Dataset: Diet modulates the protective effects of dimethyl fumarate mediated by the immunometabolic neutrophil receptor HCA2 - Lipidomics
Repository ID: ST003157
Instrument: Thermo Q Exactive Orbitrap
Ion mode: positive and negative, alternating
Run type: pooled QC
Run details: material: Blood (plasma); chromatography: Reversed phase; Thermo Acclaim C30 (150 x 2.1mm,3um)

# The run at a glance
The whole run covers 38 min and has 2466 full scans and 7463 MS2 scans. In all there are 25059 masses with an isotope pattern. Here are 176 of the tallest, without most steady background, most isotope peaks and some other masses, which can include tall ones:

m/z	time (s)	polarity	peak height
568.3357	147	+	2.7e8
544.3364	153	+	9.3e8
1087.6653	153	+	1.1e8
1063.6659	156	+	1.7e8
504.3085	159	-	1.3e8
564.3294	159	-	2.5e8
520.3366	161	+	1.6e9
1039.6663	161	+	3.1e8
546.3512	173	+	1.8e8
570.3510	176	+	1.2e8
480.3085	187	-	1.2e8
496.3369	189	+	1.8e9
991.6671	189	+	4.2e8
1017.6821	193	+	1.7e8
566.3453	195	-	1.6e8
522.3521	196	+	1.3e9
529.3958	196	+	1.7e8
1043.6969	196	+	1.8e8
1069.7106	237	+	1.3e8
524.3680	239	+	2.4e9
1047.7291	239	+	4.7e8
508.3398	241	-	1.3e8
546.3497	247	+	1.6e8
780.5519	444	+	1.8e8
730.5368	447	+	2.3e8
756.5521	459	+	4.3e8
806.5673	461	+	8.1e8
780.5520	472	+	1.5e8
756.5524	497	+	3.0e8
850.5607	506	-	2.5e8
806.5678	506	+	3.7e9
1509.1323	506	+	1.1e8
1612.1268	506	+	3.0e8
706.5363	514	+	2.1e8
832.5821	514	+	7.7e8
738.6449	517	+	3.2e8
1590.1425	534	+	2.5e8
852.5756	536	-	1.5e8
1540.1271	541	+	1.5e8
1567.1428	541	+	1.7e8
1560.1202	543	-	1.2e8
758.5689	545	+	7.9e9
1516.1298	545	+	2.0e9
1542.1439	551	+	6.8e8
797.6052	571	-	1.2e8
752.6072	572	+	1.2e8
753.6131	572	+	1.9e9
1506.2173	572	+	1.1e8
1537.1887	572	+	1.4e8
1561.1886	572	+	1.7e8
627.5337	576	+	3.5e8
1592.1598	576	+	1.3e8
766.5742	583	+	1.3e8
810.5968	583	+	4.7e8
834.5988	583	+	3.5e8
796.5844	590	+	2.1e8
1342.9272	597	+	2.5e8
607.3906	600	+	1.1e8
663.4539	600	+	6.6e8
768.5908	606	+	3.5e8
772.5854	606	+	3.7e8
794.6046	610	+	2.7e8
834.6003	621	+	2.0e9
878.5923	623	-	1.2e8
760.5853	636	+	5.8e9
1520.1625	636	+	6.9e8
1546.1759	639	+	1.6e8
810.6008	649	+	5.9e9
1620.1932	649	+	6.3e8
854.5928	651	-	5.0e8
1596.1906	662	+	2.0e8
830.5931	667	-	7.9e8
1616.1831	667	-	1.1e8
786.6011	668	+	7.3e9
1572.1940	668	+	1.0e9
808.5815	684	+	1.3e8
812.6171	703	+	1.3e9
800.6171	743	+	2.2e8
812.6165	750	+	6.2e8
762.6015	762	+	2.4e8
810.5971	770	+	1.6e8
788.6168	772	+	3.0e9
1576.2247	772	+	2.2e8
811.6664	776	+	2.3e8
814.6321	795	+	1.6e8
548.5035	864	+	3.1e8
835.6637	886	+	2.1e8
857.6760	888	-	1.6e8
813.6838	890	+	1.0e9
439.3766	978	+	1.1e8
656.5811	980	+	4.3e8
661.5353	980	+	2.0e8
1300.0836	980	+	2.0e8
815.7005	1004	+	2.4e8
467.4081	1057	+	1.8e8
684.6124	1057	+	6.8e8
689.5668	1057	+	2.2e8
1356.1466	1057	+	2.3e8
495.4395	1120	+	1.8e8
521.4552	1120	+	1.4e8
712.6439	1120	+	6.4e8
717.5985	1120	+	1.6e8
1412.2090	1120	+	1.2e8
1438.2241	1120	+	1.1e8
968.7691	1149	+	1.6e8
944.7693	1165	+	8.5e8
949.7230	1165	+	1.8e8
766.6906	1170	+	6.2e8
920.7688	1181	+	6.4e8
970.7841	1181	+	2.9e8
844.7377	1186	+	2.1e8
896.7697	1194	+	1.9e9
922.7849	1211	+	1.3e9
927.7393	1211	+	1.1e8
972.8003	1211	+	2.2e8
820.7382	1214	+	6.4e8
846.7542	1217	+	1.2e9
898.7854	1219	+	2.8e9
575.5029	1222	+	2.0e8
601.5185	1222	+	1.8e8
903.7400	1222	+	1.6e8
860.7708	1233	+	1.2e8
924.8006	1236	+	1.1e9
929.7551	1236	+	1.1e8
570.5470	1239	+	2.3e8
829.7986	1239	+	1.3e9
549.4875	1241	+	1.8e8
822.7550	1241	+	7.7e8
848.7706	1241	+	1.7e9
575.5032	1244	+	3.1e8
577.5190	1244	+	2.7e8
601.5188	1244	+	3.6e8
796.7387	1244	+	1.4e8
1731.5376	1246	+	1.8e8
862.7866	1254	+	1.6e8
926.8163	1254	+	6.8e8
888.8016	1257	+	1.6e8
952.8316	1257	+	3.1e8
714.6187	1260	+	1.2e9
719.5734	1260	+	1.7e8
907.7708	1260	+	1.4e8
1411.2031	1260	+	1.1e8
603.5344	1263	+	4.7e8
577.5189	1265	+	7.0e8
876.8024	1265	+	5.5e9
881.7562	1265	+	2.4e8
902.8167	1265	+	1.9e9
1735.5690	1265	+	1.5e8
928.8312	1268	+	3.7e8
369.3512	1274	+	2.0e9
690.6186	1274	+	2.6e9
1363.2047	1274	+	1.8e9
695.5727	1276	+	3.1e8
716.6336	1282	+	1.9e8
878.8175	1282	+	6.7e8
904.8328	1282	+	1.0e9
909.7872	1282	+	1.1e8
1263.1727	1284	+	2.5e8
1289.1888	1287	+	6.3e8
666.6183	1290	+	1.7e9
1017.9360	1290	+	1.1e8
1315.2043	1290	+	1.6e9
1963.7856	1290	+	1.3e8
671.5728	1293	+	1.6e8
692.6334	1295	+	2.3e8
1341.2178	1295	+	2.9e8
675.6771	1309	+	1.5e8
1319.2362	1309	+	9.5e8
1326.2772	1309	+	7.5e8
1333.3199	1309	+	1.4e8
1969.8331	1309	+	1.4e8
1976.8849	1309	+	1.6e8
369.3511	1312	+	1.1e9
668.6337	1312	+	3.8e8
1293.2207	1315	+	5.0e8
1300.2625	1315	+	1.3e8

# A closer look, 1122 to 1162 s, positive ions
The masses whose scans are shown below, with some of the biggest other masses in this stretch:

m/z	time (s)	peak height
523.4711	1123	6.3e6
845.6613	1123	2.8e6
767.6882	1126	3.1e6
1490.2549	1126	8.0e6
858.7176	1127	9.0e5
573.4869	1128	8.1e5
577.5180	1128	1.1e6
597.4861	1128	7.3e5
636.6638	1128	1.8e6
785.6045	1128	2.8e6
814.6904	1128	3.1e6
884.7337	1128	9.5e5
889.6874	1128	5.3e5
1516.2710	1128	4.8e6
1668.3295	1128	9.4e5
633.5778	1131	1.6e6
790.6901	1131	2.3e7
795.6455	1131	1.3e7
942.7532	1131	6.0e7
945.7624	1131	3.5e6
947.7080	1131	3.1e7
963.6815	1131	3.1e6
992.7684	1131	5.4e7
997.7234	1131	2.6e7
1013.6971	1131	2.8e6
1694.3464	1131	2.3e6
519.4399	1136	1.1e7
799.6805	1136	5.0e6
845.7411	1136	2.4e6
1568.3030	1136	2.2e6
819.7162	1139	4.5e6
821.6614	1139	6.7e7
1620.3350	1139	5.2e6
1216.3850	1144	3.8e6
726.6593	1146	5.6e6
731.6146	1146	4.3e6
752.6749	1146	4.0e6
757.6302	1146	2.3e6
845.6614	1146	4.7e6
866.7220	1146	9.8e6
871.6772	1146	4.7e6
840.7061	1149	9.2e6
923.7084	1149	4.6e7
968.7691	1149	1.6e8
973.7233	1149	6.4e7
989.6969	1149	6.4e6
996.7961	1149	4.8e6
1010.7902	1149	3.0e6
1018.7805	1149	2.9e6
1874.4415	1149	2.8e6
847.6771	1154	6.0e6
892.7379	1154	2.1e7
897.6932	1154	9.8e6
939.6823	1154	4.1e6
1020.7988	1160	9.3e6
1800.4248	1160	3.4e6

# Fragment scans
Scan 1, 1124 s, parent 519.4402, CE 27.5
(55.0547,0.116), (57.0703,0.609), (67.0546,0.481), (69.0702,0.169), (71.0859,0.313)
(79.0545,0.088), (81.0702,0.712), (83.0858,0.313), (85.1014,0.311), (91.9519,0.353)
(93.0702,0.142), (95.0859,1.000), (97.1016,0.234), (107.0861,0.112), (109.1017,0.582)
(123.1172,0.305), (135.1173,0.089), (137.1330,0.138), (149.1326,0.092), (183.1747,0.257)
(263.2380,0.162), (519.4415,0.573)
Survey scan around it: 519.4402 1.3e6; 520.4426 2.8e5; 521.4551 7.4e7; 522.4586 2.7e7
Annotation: Ion formula probably C33H59O4+.
Peak formulas, by exact mass: 55.0547 C4H7+ | 57.0703 C4H9+ | 67.0546 C5H7+ | 69.0702 C5H9+ | 71.0859 C5H11+ | 79.0545 C6H7+ | 81.0702 C6H9+ | 83.0858 C6H11+ | 85.1014 C6H13+ | 93.0702 C7H9+ | 95.0859 C7H11+ | 97.1016 C7H13+ | 107.0861 C8H11+ | 109.1017 C8H13+ | 123.1172 C9H15+ | 135.1173 C10H15+ | 137.1330 C10H17+ | 149.1326 C11H17+ | 183.1747 C12H23O+ | 263.2380 C18H31O+ | 519.4415 precursor

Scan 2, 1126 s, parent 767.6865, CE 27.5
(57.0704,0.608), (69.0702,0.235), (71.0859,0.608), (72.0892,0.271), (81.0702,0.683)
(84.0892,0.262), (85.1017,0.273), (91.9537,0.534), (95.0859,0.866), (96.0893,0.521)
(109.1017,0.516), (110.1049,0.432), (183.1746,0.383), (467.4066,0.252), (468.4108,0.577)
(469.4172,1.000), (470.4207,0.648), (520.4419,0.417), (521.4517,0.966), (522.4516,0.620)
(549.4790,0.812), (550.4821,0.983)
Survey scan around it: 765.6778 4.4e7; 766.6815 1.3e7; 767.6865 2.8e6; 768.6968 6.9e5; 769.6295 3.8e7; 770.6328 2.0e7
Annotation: By mass alone: 109.1017 C8H13+, 95.0859 C7H11+, 85.1017 C6H13+, 81.0702 C6H9+, 71.0859 C5H11+, 69.0702 C5H9+, 57.0704 C4H9+. No formula scored well. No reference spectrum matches.

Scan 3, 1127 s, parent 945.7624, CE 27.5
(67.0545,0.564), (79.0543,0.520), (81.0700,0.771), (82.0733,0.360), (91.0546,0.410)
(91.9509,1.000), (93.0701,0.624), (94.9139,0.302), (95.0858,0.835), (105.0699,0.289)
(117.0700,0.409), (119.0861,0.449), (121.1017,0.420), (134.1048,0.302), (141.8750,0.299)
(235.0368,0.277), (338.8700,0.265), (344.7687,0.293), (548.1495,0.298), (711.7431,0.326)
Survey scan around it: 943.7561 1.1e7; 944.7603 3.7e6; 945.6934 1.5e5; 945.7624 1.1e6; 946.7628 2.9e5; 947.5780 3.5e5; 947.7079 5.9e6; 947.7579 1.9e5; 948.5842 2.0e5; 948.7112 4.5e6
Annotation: Ion formula probably C60H101N2O6+. Another ion of the same compound would help confirm this.
Peak formulas, by exact mass: 67.0545 C5H7+ | 79.0543 C6H7+ | 81.0700 C6H9+ | 91.0546 C7H7+ | 93.0701 C7H9+ | 95.0858 C7H11+ | 105.0699 C8H9+ | 117.0700 C9H9+ | 119.0861 C9H11+ | 121.1017 C9H13+ | 235.0368 C10H7N2O5+ | 711.7431 C50H95O+

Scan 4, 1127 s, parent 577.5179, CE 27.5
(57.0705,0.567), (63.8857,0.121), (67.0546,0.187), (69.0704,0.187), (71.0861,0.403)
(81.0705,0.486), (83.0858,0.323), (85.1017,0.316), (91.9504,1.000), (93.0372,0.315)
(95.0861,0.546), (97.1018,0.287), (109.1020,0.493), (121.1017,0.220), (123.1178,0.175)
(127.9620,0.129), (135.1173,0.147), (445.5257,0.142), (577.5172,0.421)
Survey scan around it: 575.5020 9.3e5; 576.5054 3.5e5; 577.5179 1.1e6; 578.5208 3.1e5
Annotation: Ion formula probably C37H69O4+. Likely class: Glycerolipids.
Peak formulas, by exact mass: 57.0705 C4H9+ | 67.0546 C5H7+ | 69.0704 C5H9+ | 71.0861 C5H11+ | 81.0705 C6H9+ | 83.0858 C6H11+ | 85.1017 C6H13+ | 95.0861 C7H11+ | 97.1018 C7H13+ | 109.1020 C8H13+ | 121.1017 C9H13+ | 123.1178 C9H15+ | 135.1173 C10H15+ | 577.5172 precursor

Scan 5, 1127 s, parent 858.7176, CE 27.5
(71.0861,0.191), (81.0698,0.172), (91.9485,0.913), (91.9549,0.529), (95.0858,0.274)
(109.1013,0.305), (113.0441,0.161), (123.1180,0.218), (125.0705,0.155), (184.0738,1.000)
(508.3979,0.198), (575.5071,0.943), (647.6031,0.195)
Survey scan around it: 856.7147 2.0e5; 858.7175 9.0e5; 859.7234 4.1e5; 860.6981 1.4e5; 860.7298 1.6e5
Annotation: By mass alone: 123.1180 C9H15+, 109.1013 C8H13+, 95.0858 C7H11+, 81.0698 C6H9+, 71.0861 C5H11+. No formula scored well. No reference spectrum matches.

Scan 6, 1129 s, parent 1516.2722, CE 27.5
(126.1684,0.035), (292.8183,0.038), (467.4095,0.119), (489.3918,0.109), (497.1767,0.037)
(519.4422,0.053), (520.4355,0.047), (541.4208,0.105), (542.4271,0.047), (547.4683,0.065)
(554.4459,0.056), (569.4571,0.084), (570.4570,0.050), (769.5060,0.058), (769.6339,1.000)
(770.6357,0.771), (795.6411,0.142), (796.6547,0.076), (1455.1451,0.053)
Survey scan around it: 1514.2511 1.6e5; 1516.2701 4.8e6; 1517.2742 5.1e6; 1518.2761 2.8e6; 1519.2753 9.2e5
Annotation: Ion formula C94H172NaO12+; adduct and structure open. Another ion of the same compound would help confirm this. Much of the strong signal is not assigned to this ion.

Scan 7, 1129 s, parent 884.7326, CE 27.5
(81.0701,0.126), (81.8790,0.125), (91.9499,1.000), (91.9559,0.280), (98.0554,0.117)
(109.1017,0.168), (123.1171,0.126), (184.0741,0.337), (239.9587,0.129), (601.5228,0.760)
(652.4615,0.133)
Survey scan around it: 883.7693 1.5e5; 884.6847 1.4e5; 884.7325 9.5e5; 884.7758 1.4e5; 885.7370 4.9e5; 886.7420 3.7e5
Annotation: By mass alone: 123.1171 C9H15+, 109.1017 C8H13+, 81.0701 C6H9+. No formula scored well. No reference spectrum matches.

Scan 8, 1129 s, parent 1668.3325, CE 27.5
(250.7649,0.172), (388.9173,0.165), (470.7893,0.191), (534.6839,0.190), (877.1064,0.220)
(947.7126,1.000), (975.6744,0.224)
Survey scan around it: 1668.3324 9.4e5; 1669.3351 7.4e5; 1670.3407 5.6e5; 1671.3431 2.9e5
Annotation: Ion formula C106H180NaO12+; adduct and structure open. Another ion of the same compound would help confirm this. Much of the strong signal is not assigned to this ion.

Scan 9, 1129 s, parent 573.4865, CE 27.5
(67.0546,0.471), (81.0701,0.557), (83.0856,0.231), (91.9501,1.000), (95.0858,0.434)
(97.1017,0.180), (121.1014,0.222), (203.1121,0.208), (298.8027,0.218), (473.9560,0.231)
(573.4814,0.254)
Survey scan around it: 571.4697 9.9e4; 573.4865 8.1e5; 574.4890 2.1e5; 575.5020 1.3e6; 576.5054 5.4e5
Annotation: Ion formula probably C35H66NaO4+. Likely class: Glycerolipids. Another ion of the same compound would help confirm this.
Peak formulas, by exact mass: 67.0546 C5H7+ | 81.0701 C6H9+ | 83.0856 C6H11+ | 95.0858 C7H11+ | 97.1017 C7H13+ | 121.1014 C9H13+ | 573.4814 precursor

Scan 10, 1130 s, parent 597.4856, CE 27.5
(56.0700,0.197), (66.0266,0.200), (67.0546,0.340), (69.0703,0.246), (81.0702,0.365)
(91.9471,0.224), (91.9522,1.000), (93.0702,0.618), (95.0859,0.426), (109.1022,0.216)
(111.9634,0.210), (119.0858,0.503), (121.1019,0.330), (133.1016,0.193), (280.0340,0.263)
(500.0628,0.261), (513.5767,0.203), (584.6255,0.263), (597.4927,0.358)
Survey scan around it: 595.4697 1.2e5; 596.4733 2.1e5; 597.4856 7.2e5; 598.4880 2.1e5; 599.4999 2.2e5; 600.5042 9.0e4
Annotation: By mass alone: 133.1016 C10H13+, 121.1019 C9H13+, 119.0858 C9H11+, 109.1022 C8H13+, 95.0859 C7H11+, 93.0702 C7H9+, 81.0702 C6H9+, 69.0703 C5H9+, 67.0546 C5H7+. No formula scored well. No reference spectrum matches.

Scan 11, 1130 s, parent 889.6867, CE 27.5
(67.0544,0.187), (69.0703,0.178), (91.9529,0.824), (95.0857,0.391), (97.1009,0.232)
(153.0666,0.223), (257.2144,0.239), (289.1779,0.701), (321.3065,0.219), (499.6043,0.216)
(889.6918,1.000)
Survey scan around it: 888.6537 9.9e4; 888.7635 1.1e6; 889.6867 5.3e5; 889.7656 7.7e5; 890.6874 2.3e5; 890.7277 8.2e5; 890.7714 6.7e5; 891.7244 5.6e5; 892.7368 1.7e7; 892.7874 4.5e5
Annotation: By mass alone: 97.1009 C7H13+, 95.0857 C7H11+, 69.0703 C5H9+, 67.0544 C5H7+. No formula scored well. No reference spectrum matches. The spectrum may be mixed.

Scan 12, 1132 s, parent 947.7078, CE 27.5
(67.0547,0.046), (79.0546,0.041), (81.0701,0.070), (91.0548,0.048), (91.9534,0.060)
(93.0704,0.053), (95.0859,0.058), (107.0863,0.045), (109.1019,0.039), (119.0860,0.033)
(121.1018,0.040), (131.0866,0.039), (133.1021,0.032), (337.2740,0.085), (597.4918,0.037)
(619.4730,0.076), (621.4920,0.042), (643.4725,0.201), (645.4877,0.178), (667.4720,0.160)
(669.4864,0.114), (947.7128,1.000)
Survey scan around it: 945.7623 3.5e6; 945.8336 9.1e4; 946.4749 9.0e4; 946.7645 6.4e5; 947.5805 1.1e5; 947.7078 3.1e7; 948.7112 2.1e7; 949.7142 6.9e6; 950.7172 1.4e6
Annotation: Ion formula probably C61H96NaO6+.
Peak formulas, by exact mass: 67.0547 C5H7+ | 79.0546 C6H7+ | 81.0701 C6H9+ | 91.0548 C7H7+ | 93.0704 C7H9+ | 95.0859 C7H11+ | 107.0863 C8H11+ | 109.1019 C8H13+ | 119.0860 C9H11+ | 121.1018 C9H13+ | 131.0866 C10H11+ | 133.1021 C10H13+ | 947.7128 precursor

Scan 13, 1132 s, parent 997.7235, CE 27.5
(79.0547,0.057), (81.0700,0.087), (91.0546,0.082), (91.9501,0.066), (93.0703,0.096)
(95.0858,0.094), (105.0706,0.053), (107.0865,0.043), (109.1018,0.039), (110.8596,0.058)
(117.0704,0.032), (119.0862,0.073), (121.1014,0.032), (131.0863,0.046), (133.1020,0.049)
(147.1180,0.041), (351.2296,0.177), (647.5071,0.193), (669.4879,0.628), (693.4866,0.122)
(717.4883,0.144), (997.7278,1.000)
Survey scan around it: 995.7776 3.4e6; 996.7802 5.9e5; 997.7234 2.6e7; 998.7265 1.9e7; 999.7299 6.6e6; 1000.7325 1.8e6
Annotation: Ion formula probably C65H98NaO6+.
Peak formulas, by exact mass: 79.0547 C6H7+ | 81.0700 C6H9+ | 91.0546 C7H7+ | 93.0703 C7H9+ | 95.0858 C7H11+ | 105.0706 C8H9+ | 107.0865 C8H11+ | 109.1018 C8H13+ | 117.0704 C9H9+ | 119.0862 C9H11+ | 121.1014 C9H13+ | 131.0863 C10H11+ | 133.1020 C10H13+ | 147.1180 C11H15+ | 351.2296 C22H32NaO2+ | 997.7278 precursor

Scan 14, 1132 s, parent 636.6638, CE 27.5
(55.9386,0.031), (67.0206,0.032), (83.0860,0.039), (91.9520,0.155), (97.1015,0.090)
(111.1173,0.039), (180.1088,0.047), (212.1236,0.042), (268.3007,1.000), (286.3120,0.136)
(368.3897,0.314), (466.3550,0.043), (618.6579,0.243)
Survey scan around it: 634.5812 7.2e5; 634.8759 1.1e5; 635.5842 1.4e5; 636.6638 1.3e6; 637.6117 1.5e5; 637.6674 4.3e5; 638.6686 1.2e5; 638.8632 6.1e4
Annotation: Ion formula C42H86NO2+; adduct and structure open.
Peak formulas, by exact mass: 97.1015 C7H13+ | 268.3007 C18H38N+ | 286.3120 C18H40NO+ | 368.3897 C24H50NO+ | 618.6579 C42H84NO+

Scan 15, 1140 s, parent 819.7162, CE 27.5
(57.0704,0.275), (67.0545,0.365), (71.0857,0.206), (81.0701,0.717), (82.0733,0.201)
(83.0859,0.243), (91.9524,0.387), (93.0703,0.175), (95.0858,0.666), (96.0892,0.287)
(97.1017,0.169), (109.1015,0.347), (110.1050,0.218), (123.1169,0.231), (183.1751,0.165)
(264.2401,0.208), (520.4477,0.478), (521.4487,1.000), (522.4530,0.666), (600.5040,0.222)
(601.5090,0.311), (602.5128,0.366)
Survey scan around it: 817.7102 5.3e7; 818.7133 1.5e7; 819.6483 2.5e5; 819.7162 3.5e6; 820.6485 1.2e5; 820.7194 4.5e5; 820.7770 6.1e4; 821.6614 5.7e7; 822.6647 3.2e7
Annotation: Ion formula C50H95N2O6+; adduct and structure open. Another ion of the same compound would help confirm this.
Peak formulas, by exact mass: 57.0704 C4H9+ | 67.0545 C5H7+ | 71.0857 C5H11+ | 81.0701 C6H9+ | 83.0859 C6H11+ | 93.0703 C7H9+ | 95.0858 C7H11+ | 97.1017 C7H13+ | 109.1015 C8H13+ | 123.1169 C9H15+ | 183.1751 C12H23O+ | 521.4487 C32H59NO4+• | 522.4530 C32H60NO4+ | 601.5090 C38H67NO4+• | 602.5128 C38H68NO4+

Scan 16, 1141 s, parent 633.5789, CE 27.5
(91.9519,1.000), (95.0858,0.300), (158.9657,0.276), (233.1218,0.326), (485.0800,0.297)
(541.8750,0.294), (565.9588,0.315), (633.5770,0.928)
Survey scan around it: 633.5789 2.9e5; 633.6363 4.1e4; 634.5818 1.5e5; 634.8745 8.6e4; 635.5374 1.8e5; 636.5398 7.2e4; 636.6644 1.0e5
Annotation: Reads as inorganic or metal-containing ion.

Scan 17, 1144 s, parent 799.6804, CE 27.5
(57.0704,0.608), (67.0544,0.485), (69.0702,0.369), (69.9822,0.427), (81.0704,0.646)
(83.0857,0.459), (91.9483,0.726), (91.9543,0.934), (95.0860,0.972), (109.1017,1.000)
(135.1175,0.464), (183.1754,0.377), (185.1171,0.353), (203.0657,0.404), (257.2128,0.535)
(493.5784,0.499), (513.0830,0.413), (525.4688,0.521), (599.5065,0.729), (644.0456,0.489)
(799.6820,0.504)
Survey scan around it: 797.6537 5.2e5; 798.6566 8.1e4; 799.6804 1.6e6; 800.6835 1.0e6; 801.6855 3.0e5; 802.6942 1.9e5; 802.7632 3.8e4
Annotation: Ion formula probably C51H91O6+.
Peak formulas, by exact mass: 57.0704 C4H9+ | 67.0544 C5H7+ | 69.0702 C5H9+ | 81.0704 C6H9+ | 83.0857 C6H11+ | 95.0860 C7H11+ | 109.1017 C8H13+ | 135.1175 C10H15+ | 183.1754 C12H23O+ | 185.1171 C10H17O3+ | 257.2128 C15H29O3+ | 525.4688 C36H61O2+ | 599.5065 C39H67O4+ | 799.6820 precursor

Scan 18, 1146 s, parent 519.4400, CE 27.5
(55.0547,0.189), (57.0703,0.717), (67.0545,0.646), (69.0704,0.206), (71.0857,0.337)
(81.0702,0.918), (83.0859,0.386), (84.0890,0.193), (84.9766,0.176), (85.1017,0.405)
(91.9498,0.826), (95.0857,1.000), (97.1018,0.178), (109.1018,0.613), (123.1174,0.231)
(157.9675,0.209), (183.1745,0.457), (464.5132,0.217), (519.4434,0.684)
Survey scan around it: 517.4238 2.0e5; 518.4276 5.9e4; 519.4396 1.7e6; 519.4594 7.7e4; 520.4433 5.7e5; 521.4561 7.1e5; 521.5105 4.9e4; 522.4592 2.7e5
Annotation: C33H59O4+; most likely C33H62O6 as [M+H-2H2O]+. No structure assigned. Likely class: Glycerolipids.
Peak formulas, by exact mass: 55.0547 C4H7+ | 57.0703 C4H9+ | 67.0545 C5H7+ | 69.0704 C5H9+ | 71.0857 C5H11+ | 81.0702 C6H9+ | 83.0859 C6H11+ | 85.1017 C6H13+ | 95.0857 C7H11+ | 97.1018 C7H13+ | 109.1018 C8H13+ | 123.1174 C9H15+ | 183.1745 C12H23O+ | 519.4434 precursor

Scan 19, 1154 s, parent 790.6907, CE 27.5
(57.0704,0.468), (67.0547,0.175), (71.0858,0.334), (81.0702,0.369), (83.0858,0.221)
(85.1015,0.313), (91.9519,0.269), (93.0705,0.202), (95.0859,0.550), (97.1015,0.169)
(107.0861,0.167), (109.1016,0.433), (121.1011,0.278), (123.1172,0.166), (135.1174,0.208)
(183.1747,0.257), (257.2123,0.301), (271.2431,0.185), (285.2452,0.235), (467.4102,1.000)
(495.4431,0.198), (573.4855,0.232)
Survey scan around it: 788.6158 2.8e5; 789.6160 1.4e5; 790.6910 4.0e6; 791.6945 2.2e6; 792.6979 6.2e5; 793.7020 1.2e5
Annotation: Ion formula C49H92NO6+; adduct and structure open. Likely class: Glycerolipids.
Peak formulas, by exact mass: 57.0704 C4H9+ | 67.0547 C5H7+ | 71.0858 C5H11+ | 81.0702 C6H9+ | 83.0858 C6H11+ | 85.1015 C6H13+ | 93.0705 C7H9+ | 95.0859 C7H11+ | 97.1015 C7H13+ | 107.0861 C8H11+ | 109.1016 C8H13+ | 121.1011 C9H13+ | 123.1172 C9H15+ | 135.1174 C10H15+ | 183.1747 C12H23O+ | 257.2123 C15H29O3+ | 271.2431 C20H31+ | 467.4102 C29H55O4+ | 495.4431 C31H59O4+ | 573.4855 C37H65O4+

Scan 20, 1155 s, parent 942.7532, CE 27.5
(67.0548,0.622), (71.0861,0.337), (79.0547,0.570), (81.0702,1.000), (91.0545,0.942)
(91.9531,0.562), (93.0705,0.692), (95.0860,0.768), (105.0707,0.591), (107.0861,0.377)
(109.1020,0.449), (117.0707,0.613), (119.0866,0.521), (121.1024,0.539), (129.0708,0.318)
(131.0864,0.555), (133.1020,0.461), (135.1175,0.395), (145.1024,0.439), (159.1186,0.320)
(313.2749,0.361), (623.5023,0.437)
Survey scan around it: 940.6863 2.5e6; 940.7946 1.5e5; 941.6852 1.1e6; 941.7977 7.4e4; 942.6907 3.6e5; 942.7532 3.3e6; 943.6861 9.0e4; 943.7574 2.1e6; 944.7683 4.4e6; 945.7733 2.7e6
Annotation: This mass peaks at the same time as that of scan 12, and together they fit one molecule, C61H96O6, as [M+Na]+ there and [M+NH4]+ here. So this ion is probably C61H100NO6+.
Peak formulas, by exact mass: 67.0548 C5H7+ | 71.0861 C5H11+ | 79.0547 C6H7+ | 81.0702 C6H9+ | 91.0545 C7H7+ | 93.0705 C7H9+ | 95.0860 C7H11+ | 105.0707 C8H9+ | 107.0861 C8H11+ | 109.1020 C8H13+ | 117.0707 C9H9+ | 119.0866 C9H11+ | 121.1024 C9H13+ | 129.0708 C10H9+ | 131.0864 C10H11+ | 133.1020 C10H13+ | 135.1175 C10H15+ | 145.1024 C11H13+ | 159.1186 C12H15+ | 313.2749 C19H37O3+ | 623.5023 C41H67O4+

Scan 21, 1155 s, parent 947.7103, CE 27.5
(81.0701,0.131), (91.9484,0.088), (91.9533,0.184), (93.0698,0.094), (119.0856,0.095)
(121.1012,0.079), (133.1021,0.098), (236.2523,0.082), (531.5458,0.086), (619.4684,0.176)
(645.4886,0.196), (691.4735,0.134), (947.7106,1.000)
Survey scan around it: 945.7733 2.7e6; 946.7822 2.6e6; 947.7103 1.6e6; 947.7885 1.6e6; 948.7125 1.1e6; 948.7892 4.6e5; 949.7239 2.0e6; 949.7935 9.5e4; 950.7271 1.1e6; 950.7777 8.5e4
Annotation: Ion formula probably C61H96NaO6+.
Peak formulas, by exact mass: 81.0701 C6H9+ | 93.0698 C7H9+ | 119.0856 C9H11+ | 121.1012 C9H13+ | 133.1021 C10H13+ | 531.5458 C35H72NaO+ | 619.4684 C39H64NaO4+ | 691.4735 C45H64NaO4+ | 947.7106 precursor

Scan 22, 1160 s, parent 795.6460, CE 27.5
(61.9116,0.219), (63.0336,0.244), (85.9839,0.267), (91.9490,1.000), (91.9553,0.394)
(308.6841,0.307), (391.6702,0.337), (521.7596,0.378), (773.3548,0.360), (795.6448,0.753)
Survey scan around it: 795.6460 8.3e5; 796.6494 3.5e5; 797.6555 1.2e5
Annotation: Ion formula C49H88NaO6+; adduct and structure open. A better scan would help confirm this. Much of the strong signal is not assigned to this ion.

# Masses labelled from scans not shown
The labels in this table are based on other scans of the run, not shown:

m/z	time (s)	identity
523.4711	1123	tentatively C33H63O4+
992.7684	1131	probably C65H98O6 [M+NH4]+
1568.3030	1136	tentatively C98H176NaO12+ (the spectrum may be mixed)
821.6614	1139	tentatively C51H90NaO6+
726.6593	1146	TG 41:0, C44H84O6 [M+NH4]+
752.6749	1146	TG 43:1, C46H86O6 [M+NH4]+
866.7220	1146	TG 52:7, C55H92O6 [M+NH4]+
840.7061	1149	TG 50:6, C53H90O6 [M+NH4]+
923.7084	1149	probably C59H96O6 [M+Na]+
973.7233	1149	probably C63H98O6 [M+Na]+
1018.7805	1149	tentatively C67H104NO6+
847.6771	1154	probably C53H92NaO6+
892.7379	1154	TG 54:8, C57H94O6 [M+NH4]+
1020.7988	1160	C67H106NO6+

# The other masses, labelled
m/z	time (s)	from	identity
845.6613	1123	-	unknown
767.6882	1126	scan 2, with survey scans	probably an isotope peak of 764.6746
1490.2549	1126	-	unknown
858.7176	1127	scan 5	unknown
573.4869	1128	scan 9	tentatively C35H66NaO4+
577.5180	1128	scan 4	tentatively C37H69O4+
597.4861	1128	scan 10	unknown
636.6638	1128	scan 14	C42H86NO2+
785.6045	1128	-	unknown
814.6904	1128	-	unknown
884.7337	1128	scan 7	unknown
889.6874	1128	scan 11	unknown
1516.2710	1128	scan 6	probably C94H172NaO12+ (the spectrum may be mixed)
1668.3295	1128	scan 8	probably C106H180NaO12+ (the spectrum may be mixed)
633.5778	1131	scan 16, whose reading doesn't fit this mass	unknown
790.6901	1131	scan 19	C49H92NO6+
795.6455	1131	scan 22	probably C49H88NaO6+ (the spectrum may be mixed)
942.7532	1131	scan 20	C61H100NO6+, which with 947.7080 and 963.6815 fits [M+NH4]+ of C61H96O6
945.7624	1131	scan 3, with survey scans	probably an isotope peak of 942.7532, and not the ion that its scan alone suggests
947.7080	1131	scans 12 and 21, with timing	probably [M+Na]+ of the molecule that gives 942.7532 (C61H96O6)
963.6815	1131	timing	probably [M+K]+ of the molecule that gives 942.7532 (C61H96O6)
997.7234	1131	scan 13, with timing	probably [M+Na]+ of the molecule that gives 992.7684 (C65H98O6)
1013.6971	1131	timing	probably [M+K]+ of the molecule that gives 992.7684 (C65H98O6)
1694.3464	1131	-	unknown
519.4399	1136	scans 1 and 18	probably C33H62O6 [M+H-2H2O]+
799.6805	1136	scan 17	tentatively C51H91O6+
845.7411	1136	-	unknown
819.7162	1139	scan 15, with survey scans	probably an isotope peak of 816.7072, and not the ion that its scan alone suggests
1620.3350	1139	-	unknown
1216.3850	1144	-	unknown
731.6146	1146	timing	probably [M+Na]+ of the molecule that gives 726.6593 (TG 41:0)
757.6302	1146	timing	probably [M+Na]+ of the molecule that gives 752.6749 (TG 43:1)
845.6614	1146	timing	probably [M+Na]+ of the molecule that gives 840.7061 (TG 50:6)
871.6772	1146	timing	probably [M+Na]+ of the molecule that gives 866.7220 (TG 52:7)
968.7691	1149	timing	probably [M+NH4]+ of the molecule that gives 973.7233 (C63H98O6)
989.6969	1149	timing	probably [M+K]+ of the molecule that gives 973.7233 (C63H98O6)
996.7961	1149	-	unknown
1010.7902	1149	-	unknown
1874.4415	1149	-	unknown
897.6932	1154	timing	probably [M+Na]+ of the molecule that gives 892.7379 (TG 54:8)
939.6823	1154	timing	probably [M+K]+ of the molecule that gives 923.7084 (C59H96O6)
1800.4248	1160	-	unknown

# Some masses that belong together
- At 1131 s, 3 masses probably come from one molecule, C65H98O6: 992.7684 [M+NH4]+, 997.7234 [M+Na]+ and 1013.6971 [M+K]+.
- At 1131 s, 3 masses probably come from one molecule, C61H96O6: 942.7532 [M+NH4]+, 947.7080 [M+Na]+ and 963.6815 [M+K]+.
- At 1146 s, 2 masses probably come from one molecule, TG 52:7 (C55H92O6): 866.7220 [M+NH4]+ and 871.6772 [M+Na]+.
- At 1146 s, 2 masses probably come from one molecule, TG 41:0 (C44H84O6): 726.6593 [M+NH4]+ and 731.6146 [M+Na]+.
- At 1146 s, 2 masses probably come from one molecule, TG 43:1 (C46H86O6): 752.6749 [M+NH4]+ and 757.6302 [M+Na]+.
- At 1149 s, 2 masses probably come from one molecule, TG 50:6 (C53H90O6): 840.7061 [M+NH4]+ and 845.6614 [M+Na]+.
- At 1149 s, 3 masses probably come from one molecule, C63H98O6: 973.7233 [M+Na]+, 968.7691 [M+NH4]+ and 989.6969 [M+K]+.
- At 1149 s, 2 masses probably come from one molecule, C59H96O6: 923.7084 [M+Na]+ and 939.6823 [M+K]+.
- At 1154 s, 2 masses probably come from one molecule, TG 54:8 (C57H94O6): 892.7379 [M+NH4]+ and 897.6932 [M+Na]+.